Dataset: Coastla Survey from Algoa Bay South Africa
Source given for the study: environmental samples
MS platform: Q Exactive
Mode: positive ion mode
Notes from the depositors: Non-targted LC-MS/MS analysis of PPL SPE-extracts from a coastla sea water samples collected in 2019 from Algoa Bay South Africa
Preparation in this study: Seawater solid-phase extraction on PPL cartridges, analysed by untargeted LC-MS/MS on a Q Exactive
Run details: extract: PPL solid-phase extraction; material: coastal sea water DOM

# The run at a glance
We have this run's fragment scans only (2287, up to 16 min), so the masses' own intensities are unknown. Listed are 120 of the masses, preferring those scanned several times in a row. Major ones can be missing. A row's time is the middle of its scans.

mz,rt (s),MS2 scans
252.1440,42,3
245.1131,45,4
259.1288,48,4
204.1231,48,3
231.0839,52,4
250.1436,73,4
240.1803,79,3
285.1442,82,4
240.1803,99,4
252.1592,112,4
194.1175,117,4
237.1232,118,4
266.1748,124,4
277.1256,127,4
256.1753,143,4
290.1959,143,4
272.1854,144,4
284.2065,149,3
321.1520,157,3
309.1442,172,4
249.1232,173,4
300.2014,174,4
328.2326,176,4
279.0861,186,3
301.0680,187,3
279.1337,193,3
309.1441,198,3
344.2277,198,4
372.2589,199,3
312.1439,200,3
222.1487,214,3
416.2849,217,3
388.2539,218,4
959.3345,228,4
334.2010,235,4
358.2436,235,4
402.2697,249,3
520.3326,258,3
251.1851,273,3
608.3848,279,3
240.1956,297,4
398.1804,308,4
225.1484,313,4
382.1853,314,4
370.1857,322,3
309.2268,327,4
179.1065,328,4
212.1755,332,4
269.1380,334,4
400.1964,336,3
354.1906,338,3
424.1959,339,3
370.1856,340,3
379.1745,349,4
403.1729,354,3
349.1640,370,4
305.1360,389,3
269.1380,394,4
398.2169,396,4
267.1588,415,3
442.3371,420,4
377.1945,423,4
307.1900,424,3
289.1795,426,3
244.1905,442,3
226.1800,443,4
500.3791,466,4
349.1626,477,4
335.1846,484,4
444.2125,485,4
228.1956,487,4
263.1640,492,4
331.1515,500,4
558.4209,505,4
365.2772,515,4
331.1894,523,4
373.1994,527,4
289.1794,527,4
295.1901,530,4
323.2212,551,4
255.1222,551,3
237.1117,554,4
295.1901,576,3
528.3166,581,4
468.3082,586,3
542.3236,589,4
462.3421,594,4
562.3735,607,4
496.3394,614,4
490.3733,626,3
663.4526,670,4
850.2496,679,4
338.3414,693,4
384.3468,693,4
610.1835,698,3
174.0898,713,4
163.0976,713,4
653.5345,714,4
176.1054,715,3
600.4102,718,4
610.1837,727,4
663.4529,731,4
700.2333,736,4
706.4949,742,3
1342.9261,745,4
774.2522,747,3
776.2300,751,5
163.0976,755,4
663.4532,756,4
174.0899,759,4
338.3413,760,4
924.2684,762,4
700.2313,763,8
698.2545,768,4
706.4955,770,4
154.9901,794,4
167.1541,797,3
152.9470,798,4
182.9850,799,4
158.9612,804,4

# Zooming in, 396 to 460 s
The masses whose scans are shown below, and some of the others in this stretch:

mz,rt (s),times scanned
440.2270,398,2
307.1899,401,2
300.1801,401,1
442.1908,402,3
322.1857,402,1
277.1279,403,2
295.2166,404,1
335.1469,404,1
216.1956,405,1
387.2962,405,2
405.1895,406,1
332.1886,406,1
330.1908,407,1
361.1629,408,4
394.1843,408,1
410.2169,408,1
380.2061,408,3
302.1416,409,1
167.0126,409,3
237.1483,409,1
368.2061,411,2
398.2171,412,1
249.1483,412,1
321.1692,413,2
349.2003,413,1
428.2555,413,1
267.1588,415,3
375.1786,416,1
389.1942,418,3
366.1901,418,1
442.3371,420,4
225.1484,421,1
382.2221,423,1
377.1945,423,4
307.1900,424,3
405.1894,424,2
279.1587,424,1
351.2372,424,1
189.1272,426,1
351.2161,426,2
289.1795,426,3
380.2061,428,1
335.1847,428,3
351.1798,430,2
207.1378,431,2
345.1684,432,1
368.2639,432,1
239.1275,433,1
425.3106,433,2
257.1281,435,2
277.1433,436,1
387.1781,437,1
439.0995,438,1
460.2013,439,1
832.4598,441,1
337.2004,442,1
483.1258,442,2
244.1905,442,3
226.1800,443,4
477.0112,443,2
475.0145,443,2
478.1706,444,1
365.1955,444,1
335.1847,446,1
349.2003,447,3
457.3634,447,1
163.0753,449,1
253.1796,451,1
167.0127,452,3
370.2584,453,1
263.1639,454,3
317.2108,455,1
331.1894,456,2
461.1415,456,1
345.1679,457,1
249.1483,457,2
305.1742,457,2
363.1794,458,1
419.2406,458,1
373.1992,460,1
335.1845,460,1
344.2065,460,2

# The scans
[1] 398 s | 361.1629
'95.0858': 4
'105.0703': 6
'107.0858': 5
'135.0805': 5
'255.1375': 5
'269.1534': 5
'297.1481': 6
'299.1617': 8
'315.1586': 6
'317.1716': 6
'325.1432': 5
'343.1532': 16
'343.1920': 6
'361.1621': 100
Mass differences fit H2O to 343.1532, 2 H2O to 325.1432, CH2O2 to 315.1586, CH2O2 + H2O to 297.1481. By mass alone: 135.0805 C9H11O+, 107.0858 C8H11+, 105.0703 C8H9+, 95.0858 C7H11+.

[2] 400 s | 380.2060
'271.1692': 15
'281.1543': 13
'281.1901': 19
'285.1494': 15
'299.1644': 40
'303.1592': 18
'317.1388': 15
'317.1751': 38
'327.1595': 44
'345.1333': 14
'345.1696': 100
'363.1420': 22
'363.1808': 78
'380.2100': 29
C20H30NO6+; most likely C20H26O6 as [M+NH4]+. No structure assigned.
Peak formulas, by exact mass: 380.2100 = C20H30NO6+ precursor | 363.1808 = C20H27O6+ (loss of NH3) | 345.1696 = C20H25O5+ (loss of H2O + NH3) | 327.1595 = C20H23O4+ (loss of 2 H2O + NH3) | 317.1751 = C19H25O4+ (loss of CH5NO2) | 317.1388 = C18H21O5+ | 303.1592 = C18H23O4+ (loss of C2H7NO2) | 299.1644 = C19H23O3+ | 285.1494 = C18H21O3+ | 281.1543 = C19H21O2+ | 271.1692 = C18H23O2+

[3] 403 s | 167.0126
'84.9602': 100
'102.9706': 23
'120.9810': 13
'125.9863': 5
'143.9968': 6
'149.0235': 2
Reads as inorganic or metal-containing ion.

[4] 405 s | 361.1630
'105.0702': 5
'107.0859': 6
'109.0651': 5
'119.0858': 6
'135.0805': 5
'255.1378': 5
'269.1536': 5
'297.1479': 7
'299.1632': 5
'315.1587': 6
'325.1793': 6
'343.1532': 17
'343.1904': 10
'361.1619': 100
Mass differences fit H2O to 343.1532, CH2O2 to 315.1587, CH2O2 + H2O to 297.1479. By mass alone: 135.0805 C9H11O+, 119.0858 C9H11+, 109.0651 C7H9O+, 107.0859 C8H11+, 105.0702 C8H9+.

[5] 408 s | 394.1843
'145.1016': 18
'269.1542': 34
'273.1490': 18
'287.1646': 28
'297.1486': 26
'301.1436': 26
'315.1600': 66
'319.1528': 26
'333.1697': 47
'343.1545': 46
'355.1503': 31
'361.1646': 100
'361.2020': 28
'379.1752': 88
Ion formula probably C20H28NO7+.
Peak formulas, by exact mass: 333.1697 = C19H25O5+ (loss of CH3NO2) | 315.1600 = C19H23O4+ (loss of CH5NO3) | 301.1436 = C18H21O4+ (loss of C2H7NO3) | 297.1486 = C19H21O3+ | 287.1646 = C18H23O3+ | 273.1490 = C17H21O3+ | 269.1542 = C18H21O2+ | 145.1016 = C11H13+

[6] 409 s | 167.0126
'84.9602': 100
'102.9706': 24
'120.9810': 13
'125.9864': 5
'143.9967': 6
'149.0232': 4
Reads as inorganic or metal-containing ion.

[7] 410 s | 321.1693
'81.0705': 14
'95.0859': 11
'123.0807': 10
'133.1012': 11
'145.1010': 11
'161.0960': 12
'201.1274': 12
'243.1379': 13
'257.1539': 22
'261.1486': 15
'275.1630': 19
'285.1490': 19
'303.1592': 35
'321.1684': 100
Mass differences fit H2O to 303.1592, 2 H2O to 285.1490, C2H4O2 to 261.1486, CH2O2 + H2O to 257.1539. By mass alone: 161.0960 C11H13O+, 145.1010 C11H13+, 133.1012 C10H13+, 123.0807 C8H11O+, 95.0859 C7H11+, 81.0705 C6H9+.

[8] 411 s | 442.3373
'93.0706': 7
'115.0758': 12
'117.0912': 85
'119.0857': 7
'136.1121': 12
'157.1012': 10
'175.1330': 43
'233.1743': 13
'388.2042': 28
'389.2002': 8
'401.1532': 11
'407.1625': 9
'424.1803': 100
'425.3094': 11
Ion formula probably C21H48NO8+. Likely class: Organooxygen compounds.
Peak formulas, by exact mass: 233.1743 = C12H25O4+ | 175.1330 = C9H19O3+ | 157.1012 = C12H13+ | 119.0857 = C9H11+ | 117.0912 = C6H13O2+ | 115.0758 = C6H11O2+ | 93.0706 = C7H9+

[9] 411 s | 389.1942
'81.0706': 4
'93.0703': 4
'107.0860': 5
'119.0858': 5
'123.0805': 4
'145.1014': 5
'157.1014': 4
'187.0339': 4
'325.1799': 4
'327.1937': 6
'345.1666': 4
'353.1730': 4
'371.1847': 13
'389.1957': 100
Ion formula probably C22H29O6+. A better scan would help confirm this.
Peak formulas, by exact mass: 389.1957 = C22H29O6+ precursor | 325.1799 = C21H25O3+ (loss of CH2O2 + H2O) | 157.1014 = C12H13+ | 145.1014 = C11H13+ | 123.0805 = C8H11O+ | 119.0858 = C9H11+ | 107.0860 = C8H11+ | 93.0703 = C7H9+ | 81.0706 = C6H9+

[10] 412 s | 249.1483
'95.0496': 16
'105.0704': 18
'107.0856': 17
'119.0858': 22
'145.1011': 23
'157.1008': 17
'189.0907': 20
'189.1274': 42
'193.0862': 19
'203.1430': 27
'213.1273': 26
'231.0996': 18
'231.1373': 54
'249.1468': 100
Mass differences fit H2O to 231.1373, 2 H2O to 213.1273, CH2O2 to 203.1430, C2H4O2 to 189.1274. By mass alone: 145.1011 C11H13+, 119.0858 C9H11+, 107.0856 C8H11+, 105.0704 C8H9+, 95.0496 C6H7O+.

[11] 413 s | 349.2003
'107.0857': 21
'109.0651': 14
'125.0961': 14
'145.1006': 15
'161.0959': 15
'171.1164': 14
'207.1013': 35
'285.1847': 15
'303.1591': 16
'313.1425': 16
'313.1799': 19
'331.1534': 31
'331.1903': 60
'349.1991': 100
Mass differences fit H2O to 331.1903, 2 H2O to 313.1799, C2H6O to 303.1591, CH2O2 + H2O to 285.1847. By mass alone: 125.0961 C8H13O+, 109.0651 C7H9O+, 107.0857 C8H11+.

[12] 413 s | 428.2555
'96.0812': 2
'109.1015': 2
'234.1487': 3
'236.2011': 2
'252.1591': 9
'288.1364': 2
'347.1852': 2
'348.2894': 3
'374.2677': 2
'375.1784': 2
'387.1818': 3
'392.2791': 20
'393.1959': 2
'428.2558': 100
Mass differences fit HCl to 392.2791, HPO3 to 348.2894. By mass alone: 109.1015 C8H13+, 96.0812 C6H10N+.

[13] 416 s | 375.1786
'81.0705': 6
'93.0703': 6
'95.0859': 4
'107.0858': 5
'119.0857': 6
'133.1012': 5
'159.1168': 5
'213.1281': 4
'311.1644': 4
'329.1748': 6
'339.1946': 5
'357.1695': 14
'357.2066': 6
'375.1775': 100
Mass differences fit H2O to 357.1695, CH2O2 to 329.1748, CH2O2 + H2O to 311.1644. Formula candidates: C21H27O6+, score 0.83. Assuming C21H27O6+: assigned product ions: 357.1695 C21H25O5+, 329.1748 C20H25O4+, 311.1644 C20H23O3+, 213.1281 C15H17O+, 159.1168 C12H15+, 133.1012 C10H13+, 119.0857 C9H11+, 107.0858 C8H11+, 95.0859 C7H11+, 93.0703 C7H9+, 81.0705 C6H9+. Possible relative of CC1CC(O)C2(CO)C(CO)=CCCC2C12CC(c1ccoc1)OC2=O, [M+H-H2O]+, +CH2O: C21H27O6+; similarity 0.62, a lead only.

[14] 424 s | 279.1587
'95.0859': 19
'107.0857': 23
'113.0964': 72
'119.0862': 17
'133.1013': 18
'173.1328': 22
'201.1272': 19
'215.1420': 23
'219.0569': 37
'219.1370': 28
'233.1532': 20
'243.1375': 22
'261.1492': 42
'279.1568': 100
Mass differences fit H2O to 261.1492, 2 H2O to 243.1375, CH2O2 to 233.1532, C6H10O4 to 133.1013. By mass alone: 173.1328 C13H17+, 133.1013 C10H13+, 119.0862 C9H11+, 113.0964 C7H13O+, 107.0857 C8H11+, 95.0859 C7H11+.

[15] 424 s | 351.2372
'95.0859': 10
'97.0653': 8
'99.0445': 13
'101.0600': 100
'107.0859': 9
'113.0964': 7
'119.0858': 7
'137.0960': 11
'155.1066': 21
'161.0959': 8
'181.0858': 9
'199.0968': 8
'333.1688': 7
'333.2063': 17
Formula candidates: C17H35O7+, score 0.63. Top candidate: [M+H]+ of C17H34O7. Assuming C17H35O7+: fragment formulas: 181.0858 C10H13O3+, 161.0959 C11H13O+, 155.1066 C9H15O2+, 137.0960 C9H13O+, 119.0858 C9H11+, 113.0964 C7H13O+, 107.0859 C8H11+, 101.0600 C5H9O2+, 99.0445 C5H7O2+, 97.0653 C6H9O+, 95.0859 C7H11+.

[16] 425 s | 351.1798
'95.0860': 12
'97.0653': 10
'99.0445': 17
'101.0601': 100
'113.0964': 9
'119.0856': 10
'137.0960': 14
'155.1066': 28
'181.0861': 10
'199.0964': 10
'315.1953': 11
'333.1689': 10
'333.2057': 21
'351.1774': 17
C19H27O6+; most likely C19H26O6 as [M+H]+. No structure assigned. A better scan would help confirm this.
Peak formulas, by exact mass: 351.1774 = C19H27O6+ precursor | 199.0964 = C10H15O4+ | 181.0861 = C10H13O3+ | 155.1066 = C9H15O2+ | 137.0960 = C9H13O+ | 119.0856 = C9H11+ | 113.0964 = C7H13O+ | 101.0601 = C5H9O2+ | 99.0445 = C5H7O2+ | 97.0653 = C6H9O+ | 95.0860 = C7H11+

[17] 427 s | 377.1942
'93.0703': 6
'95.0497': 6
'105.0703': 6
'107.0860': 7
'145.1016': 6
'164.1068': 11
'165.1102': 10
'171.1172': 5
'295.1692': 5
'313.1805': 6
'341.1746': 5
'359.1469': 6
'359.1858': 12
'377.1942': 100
Ion formula probably C19H30NaO6+.
Peak formulas, by exact mass: 377.1942 = C19H30NaO6+ precursor | 171.1172 = C13H15+ | 145.1016 = C11H13+ | 107.0860 = C8H11+ | 105.0703 = C8H9+ | 95.0497 = C6H7O+ | 93.0703 = C7H9+

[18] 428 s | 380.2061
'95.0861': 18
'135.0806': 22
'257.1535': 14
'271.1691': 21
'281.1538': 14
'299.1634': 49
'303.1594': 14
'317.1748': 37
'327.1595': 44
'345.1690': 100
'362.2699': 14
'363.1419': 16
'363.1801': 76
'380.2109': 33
C20H30NO6+; most likely C20H26O6 as [M+NH4]+. No structure assigned.
Peak formulas, by exact mass: 380.2109 = C20H30NO6+ precursor | 363.1801 = C20H27O6+ (loss of NH3) | 327.1595 = C20H23O4+ (loss of 2 H2O + NH3) | 317.1748 = C19H25O4+ (loss of CH5NO2) | 303.1594 = C18H23O4+ (loss of C2H7NO2) | 281.1538 = C19H21O2+ | 271.1691 = C18H23O2+ | 257.1535 = C17H21O2+ | 135.0806 = C9H11O+ | 95.0861 = C7H11+

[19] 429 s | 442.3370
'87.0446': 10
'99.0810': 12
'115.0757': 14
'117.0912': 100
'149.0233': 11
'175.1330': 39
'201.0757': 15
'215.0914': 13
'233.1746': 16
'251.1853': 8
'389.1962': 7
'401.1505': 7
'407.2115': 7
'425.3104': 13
[M+NH4]+ of C21H44O8, probably PPG (7), CC(O)COC(C)COC(C)COC(C)COC(C)COC(C)COC(C)CO. Likely class: Organooxygen compounds.
Peak formulas, by exact mass: 425.3104 = C21H45O8+ (loss of NH3) | 251.1853 = C12H27O5+ | 233.1746 = C12H25O4+ | 215.0914 = C10H15O5+ | 201.0757 = C9H13O5+ | 175.1330 = C9H19O3+ | 117.0912 = C6H13O2+ | 115.0757 = C6H11O2+ | 99.0810 = C6H11O+ | 87.0446 = C4H7O2+
Structure candidates for C21H44O8 [M+NH4]+, most likely first: PPG (7), CC(O)COC(C)COC(C)COC(C)COC(C)COC(C)COC(C)CO: 0.70 | CC(O)COCC(C)OCC(C)OCC(C)OCC(C)OCC(C)OCC(C)O: 0.04 | other: 0.26

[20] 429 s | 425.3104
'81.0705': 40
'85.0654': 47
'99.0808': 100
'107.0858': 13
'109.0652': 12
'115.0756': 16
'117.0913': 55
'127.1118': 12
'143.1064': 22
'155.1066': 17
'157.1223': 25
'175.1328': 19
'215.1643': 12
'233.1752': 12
C21H45O8+; most likely C21H44O8 as [M+H]+. No structure assigned.
Peak formulas, by exact mass: 233.1752 = C12H25O4+ | 215.1643 = C12H23O3+ | 175.1328 = C9H19O3+ | 157.1223 = C9H17O2+ | 155.1066 = C9H15O2+ | 143.1064 = C8H15O2+ | 127.1118 = C8H15O+ | 117.0913 = C6H13O2+ | 115.0756 = C6H11O2+ | 109.0652 = C7H9O+ | 107.0858 = C8H11+ | 99.0808 = C6H11O+ | 85.0654 = C5H9O+ | 81.0705 = C6H9+

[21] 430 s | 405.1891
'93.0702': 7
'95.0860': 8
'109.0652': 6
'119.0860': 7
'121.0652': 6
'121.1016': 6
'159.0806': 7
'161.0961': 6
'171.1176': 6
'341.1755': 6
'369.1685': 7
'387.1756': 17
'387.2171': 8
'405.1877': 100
Mass differences fit 2 H2O to 369.1685. By mass alone: 171.1176 C13H15+, 161.0961 C11H13O+, 121.1016 C9H13+, 121.0652 C8H9O+, 119.0860 C9H11+, 109.0652 C7H9O+, 95.0860 C7H11+, 93.0702 C7H9+.

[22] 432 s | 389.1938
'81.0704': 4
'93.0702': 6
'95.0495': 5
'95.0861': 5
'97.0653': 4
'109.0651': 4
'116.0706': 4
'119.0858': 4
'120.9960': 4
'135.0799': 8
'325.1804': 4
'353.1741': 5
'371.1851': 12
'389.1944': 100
Ion formula probably C22H29O6+. A better scan would help confirm this.
Peak formulas, by exact mass: 389.1944 = C22H29O6+ precursor | 371.1851 = C22H27O5+ (loss of H2O) | 325.1804 = C21H25O3+ (loss of CH2O2 + H2O) | 135.0799 = C9H11O+ | 119.0858 = C9H11+ | 109.0651 = C7H9O+ | 97.0653 = C6H9O+ | 95.0861 = C7H11+ | 95.0495 = C6H7O+ | 93.0702 = C7H9+ | 81.0704 = C6H9+
Structure candidates for C22H28O6 [M+H]+, most likely first: Quassin, COC1=CC(C)C2CC3OC(=O)CC4C(C)=C(OC)C(=O)C(C2(C)C1=O)C34C: 0.32 | COC1=CC(C)C2CC3OC(=O)C=C4C(C)C5OCOC5C(C43C)C2(C)C1=O: 0.05 | other: 0.63

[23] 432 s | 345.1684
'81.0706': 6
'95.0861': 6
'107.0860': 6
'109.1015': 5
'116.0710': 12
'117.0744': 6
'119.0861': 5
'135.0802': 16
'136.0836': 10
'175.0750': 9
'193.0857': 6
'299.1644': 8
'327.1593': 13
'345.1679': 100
Appears at about the same time as scan 18, and together they fit one molecule, C20H26O6, as [M+NH4]+ there and [M+H-H2O]+ here. Going by this scan only: Ion formula probably C18H26NaO5+.
Peak formulas, by exact mass: 345.1679 = C18H26NaO5+ precursor | 193.0857 = C11H13O3+ | 175.0750 = C11H11O2+ | 135.0802 = C9H11O+ | 119.0861 = C9H11+ | 109.1015 = C8H13+ | 107.0860 = C8H11+ | 95.0861 = C7H11+ | 81.0706 = C6H9+

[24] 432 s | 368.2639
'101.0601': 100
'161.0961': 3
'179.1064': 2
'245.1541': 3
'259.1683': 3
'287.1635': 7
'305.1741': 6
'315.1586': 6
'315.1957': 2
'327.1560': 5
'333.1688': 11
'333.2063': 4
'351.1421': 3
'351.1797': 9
C17H38NO7+; most likely C17H34O7 as [M+NH4]+. No structure assigned.
Peak formulas, by exact mass: 101.0601 = C5H9O2+

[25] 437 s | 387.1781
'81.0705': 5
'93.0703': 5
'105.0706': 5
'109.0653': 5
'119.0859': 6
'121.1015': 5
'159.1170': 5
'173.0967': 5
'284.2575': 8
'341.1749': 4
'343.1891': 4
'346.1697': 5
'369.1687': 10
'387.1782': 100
Ion formula probably C20H28NaO6+.
Peak formulas, by exact mass: 387.1782 = C20H28NaO6+ precursor | 369.1687 = C20H26NaO5+ (loss of H2O) | 343.1891 = C19H28NaO4+ (loss of CO2) | 173.0967 = C12H13O+ | 159.1170 = C12H15+ | 121.1015 = C9H13+ | 119.0859 = C9H11+ | 109.0653 = C7H9O+ | 105.0706 = C8H9+ | 93.0703 = C7H9+ | 81.0705 = C6H9+

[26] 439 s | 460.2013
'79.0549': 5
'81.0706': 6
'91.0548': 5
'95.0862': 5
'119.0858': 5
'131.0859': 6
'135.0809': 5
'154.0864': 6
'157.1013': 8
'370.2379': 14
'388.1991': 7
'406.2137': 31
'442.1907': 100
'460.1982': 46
Ion formula probably C23H36Cl2NO4+.
Peak formulas, by exact mass: 460.1982 = C23H36Cl2NO4+ precursor | 442.1907 = C23H34Cl2NO3+ (loss of H2O) | 157.1013 = C12H13+ | 154.0864 = C8H12NO2+ | 135.0809 = C9H11O+ | 131.0859 = C10H11+ | 119.0858 = C9H11+ | 95.0862 = C7H11+ | 91.0548 = C7H7+ | 81.0706 = C6H9+ | 79.0549 = C6H7+

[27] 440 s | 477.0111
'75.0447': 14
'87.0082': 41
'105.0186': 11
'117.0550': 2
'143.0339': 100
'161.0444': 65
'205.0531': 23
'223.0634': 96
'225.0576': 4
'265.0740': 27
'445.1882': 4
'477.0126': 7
By mass alone: 143.0339 C6H7O4+, 105.0186 C3H5O4+, 87.0082 C3H3O3+, 75.0447 C3H7O2+.

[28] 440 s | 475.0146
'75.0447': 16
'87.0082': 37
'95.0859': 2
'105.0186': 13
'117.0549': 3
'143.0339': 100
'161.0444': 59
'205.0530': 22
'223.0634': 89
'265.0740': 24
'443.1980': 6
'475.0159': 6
Reads as metal adduct ion.

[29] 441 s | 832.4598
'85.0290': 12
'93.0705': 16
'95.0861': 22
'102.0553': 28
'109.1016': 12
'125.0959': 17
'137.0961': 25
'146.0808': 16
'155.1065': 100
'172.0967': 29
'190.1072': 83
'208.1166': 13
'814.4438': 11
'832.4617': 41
By mass alone: 172.0967 C8H14NO3+, 155.1065 C9H15O2+, 137.0961 C9H13O+, 125.0959 C8H13O+, 109.1016 C8H13+, 102.0553 C4H8NO2+, 95.0861 C7H11+, 93.0705 C7H9+, 85.0290 C4H5O2+.

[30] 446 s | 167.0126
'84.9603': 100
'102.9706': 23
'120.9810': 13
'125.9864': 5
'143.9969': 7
Reads as inorganic or metal-containing ion.

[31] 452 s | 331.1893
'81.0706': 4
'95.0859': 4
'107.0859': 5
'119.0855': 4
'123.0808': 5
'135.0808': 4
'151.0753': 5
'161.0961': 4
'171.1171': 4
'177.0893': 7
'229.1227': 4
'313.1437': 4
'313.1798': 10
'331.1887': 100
Mass differences fit H2O to 313.1798. By mass alone: 171.1171 C13H15+, 135.0808 C9H11O+, 123.0808 C8H11O+, 119.0855 C9H11+, 107.0859 C8H11+, 95.0859 C7H11+, 81.0706 C6H9+.

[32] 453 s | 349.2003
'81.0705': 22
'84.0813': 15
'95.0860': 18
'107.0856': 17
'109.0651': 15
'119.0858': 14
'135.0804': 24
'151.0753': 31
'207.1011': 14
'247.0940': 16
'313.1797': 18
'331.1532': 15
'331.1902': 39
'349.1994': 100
Mass differences fit H2O to 331.1902, 2 H2O to 313.1797. By mass alone: 135.0804 C9H11O+, 119.0858 C9H11+, 109.0651 C7H9O+, 107.0856 C8H11+, 95.0860 C7H11+, 84.0813 C5H10N+, 81.0705 C6H9+.

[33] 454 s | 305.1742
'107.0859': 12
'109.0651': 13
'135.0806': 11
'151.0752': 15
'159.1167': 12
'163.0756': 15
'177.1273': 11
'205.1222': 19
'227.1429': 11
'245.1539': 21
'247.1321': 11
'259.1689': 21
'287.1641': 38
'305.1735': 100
Mass differences fit H2O to 287.1641, CH2O2 to 259.1689, C2H4O2 to 245.1539, C6H10O4 to 159.1167. By mass alone: 159.1167 C12H15+, 135.0806 C9H11O+, 109.0651 C7H9O+, 107.0859 C8H11+.

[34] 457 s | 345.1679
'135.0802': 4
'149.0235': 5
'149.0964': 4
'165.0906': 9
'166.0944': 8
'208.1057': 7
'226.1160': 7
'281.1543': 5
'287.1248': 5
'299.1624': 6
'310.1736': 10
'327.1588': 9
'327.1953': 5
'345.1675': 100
Ion formula probably C18H26NaO5+.
Peak formulas, by exact mass: 345.1675 = C18H26NaO5+ precursor | 299.1624 = C17H24NaO3+ (loss of CH2O2) | 165.0906 = C10H13O2+ | 149.0964 = C10H13O+ | 149.0235 = C8H5O3+ | 135.0802 = C9H11O+

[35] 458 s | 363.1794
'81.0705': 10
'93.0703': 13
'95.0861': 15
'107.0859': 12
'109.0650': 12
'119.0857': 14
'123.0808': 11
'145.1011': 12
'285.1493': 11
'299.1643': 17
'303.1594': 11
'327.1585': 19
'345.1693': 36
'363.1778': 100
Mass differences fit H2O to 345.1693, 2 H2O to 327.1585, C2H4O2 to 303.1594, CH2O2 + H2O to 299.1643. By mass alone: 145.1011 C11H13+, 123.0808 C8H11O+, 119.0857 C9H11+, 109.0650 C7H9O+, 107.0859 C8H11+, 95.0861 C7H11+, 93.0703 C7H9+, 81.0705 C6H9+.

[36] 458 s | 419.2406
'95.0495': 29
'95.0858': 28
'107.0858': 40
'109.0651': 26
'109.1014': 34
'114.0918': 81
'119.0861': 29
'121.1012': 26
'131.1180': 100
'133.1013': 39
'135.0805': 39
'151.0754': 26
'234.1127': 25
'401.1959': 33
By mass alone: 135.0805 C9H11O+, 133.1013 C10H13+, 131.1180 C6H15N2O+, 121.1012 C9H13+, 119.0861 C9H11+, 114.0918 C6H12NO+, 109.1014 C8H13+, 109.0651 C7H9O+, 107.0858 C8H11+, 95.0858 C7H11+, 95.0495 C6H7O+.

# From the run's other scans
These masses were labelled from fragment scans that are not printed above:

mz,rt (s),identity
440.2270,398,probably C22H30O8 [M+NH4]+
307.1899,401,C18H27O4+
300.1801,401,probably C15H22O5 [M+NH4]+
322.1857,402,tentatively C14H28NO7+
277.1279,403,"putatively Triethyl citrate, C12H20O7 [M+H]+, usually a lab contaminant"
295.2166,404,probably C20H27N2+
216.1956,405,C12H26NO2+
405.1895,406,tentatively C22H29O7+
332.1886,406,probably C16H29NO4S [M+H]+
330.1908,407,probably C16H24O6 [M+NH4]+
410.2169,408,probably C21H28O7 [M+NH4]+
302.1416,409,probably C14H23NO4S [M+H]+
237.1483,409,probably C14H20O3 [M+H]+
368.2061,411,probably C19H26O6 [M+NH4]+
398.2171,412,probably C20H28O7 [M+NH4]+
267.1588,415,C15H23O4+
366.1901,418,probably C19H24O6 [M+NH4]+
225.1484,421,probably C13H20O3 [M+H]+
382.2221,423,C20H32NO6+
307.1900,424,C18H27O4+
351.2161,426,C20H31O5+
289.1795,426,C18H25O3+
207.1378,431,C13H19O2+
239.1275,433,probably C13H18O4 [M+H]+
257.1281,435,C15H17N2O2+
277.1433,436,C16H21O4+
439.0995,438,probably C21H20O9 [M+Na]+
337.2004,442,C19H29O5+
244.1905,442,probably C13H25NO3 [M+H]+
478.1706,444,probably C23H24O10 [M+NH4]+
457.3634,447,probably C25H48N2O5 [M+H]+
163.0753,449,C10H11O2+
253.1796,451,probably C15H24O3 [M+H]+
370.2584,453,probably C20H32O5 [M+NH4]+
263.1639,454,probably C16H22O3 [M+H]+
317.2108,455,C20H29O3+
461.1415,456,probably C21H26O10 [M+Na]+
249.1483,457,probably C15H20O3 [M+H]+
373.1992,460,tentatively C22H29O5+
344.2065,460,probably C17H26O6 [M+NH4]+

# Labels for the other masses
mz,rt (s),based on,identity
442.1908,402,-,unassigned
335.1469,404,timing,probably [M+Na]+ of the molecule that gives 330.1908 (C16H24O6)
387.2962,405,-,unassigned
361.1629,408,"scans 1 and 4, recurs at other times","unassigned (perhaps background, or a peak's tail)"
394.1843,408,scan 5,tentatively C20H28NO7+
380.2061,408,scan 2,probably C20H26O6 [M+NH4]+
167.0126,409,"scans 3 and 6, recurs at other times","probably an inorganic or metal-containing ion (perhaps background, or a peak's tail)"
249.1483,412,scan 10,unassigned
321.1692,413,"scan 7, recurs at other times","unassigned (perhaps background, or a peak's tail)"
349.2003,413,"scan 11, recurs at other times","unassigned (perhaps background, or a peak's tail)"
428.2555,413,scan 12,unassigned
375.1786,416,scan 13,unassigned
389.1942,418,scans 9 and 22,tentatively C22H29O6+
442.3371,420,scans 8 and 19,"likely PPG (7), C21H44O8 [M+NH4]+, usually a lab contaminant"
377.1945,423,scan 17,tentatively C19H30NaO6+
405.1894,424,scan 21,unassigned
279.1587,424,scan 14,unassigned
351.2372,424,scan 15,unassigned
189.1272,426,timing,probably [M+H-2H2O]+ of the molecule that gives 225.1484 (C13H20O3)
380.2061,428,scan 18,probably C20H26O6 [M+NH4]+
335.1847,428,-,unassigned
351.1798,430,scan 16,probably C19H26O6 [M+H]+
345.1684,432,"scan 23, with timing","tentatively C18H26NaO5+, though it may just be [M+H-H2O]+ of the molecule that gives 380.2061 (C20H26O6)"
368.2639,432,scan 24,probably C17H34O7 [M+NH4]+
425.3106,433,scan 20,probably C21H44O8 [M+H]+
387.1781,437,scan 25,tentatively C20H28NaO6+
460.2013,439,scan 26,tentatively C23H36Cl2NO4+
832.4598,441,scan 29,unassigned
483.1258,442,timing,probably [M+Na]+ of the molecule that gives 478.1706 (C23H24O10)
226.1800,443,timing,probably [M+H-H2O]+ of the molecule that gives 244.1905 (C13H25NO3)
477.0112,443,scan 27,unassigned
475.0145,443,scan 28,probably a metal adduct ion
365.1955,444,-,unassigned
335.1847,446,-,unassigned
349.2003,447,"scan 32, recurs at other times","unassigned (perhaps background, or a peak's tail)"
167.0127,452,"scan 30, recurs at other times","probably an inorganic or metal-containing ion (perhaps background, or a peak's tail)"
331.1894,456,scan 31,unassigned
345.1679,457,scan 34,tentatively C18H26NaO5+
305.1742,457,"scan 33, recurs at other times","unassigned (perhaps background, or a peak's tail)"
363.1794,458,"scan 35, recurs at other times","unassigned (perhaps background, or a peak's tail)"
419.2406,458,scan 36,unassigned
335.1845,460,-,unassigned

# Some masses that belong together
- At 407 s, 2 masses probably come from one molecule, C16H24O6: 330.1908 [M+NH4]+ and 335.1469 [M+Na]+.
- At 421 s, 2 masses probably come from one molecule, C13H20O3: 225.1484 [M+H]+ and 189.1272 [M+H-2H2O]+.
- At 442 s, 2 masses probably come from one molecule, C13H25NO3: 244.1905 [M+H]+ and 226.1800 [M+H-H2O]+.
- At 444 s, 2 masses probably come from one molecule, C23H24O10: 478.1706 [M+NH4]+ and 483.1258 [M+Na]+.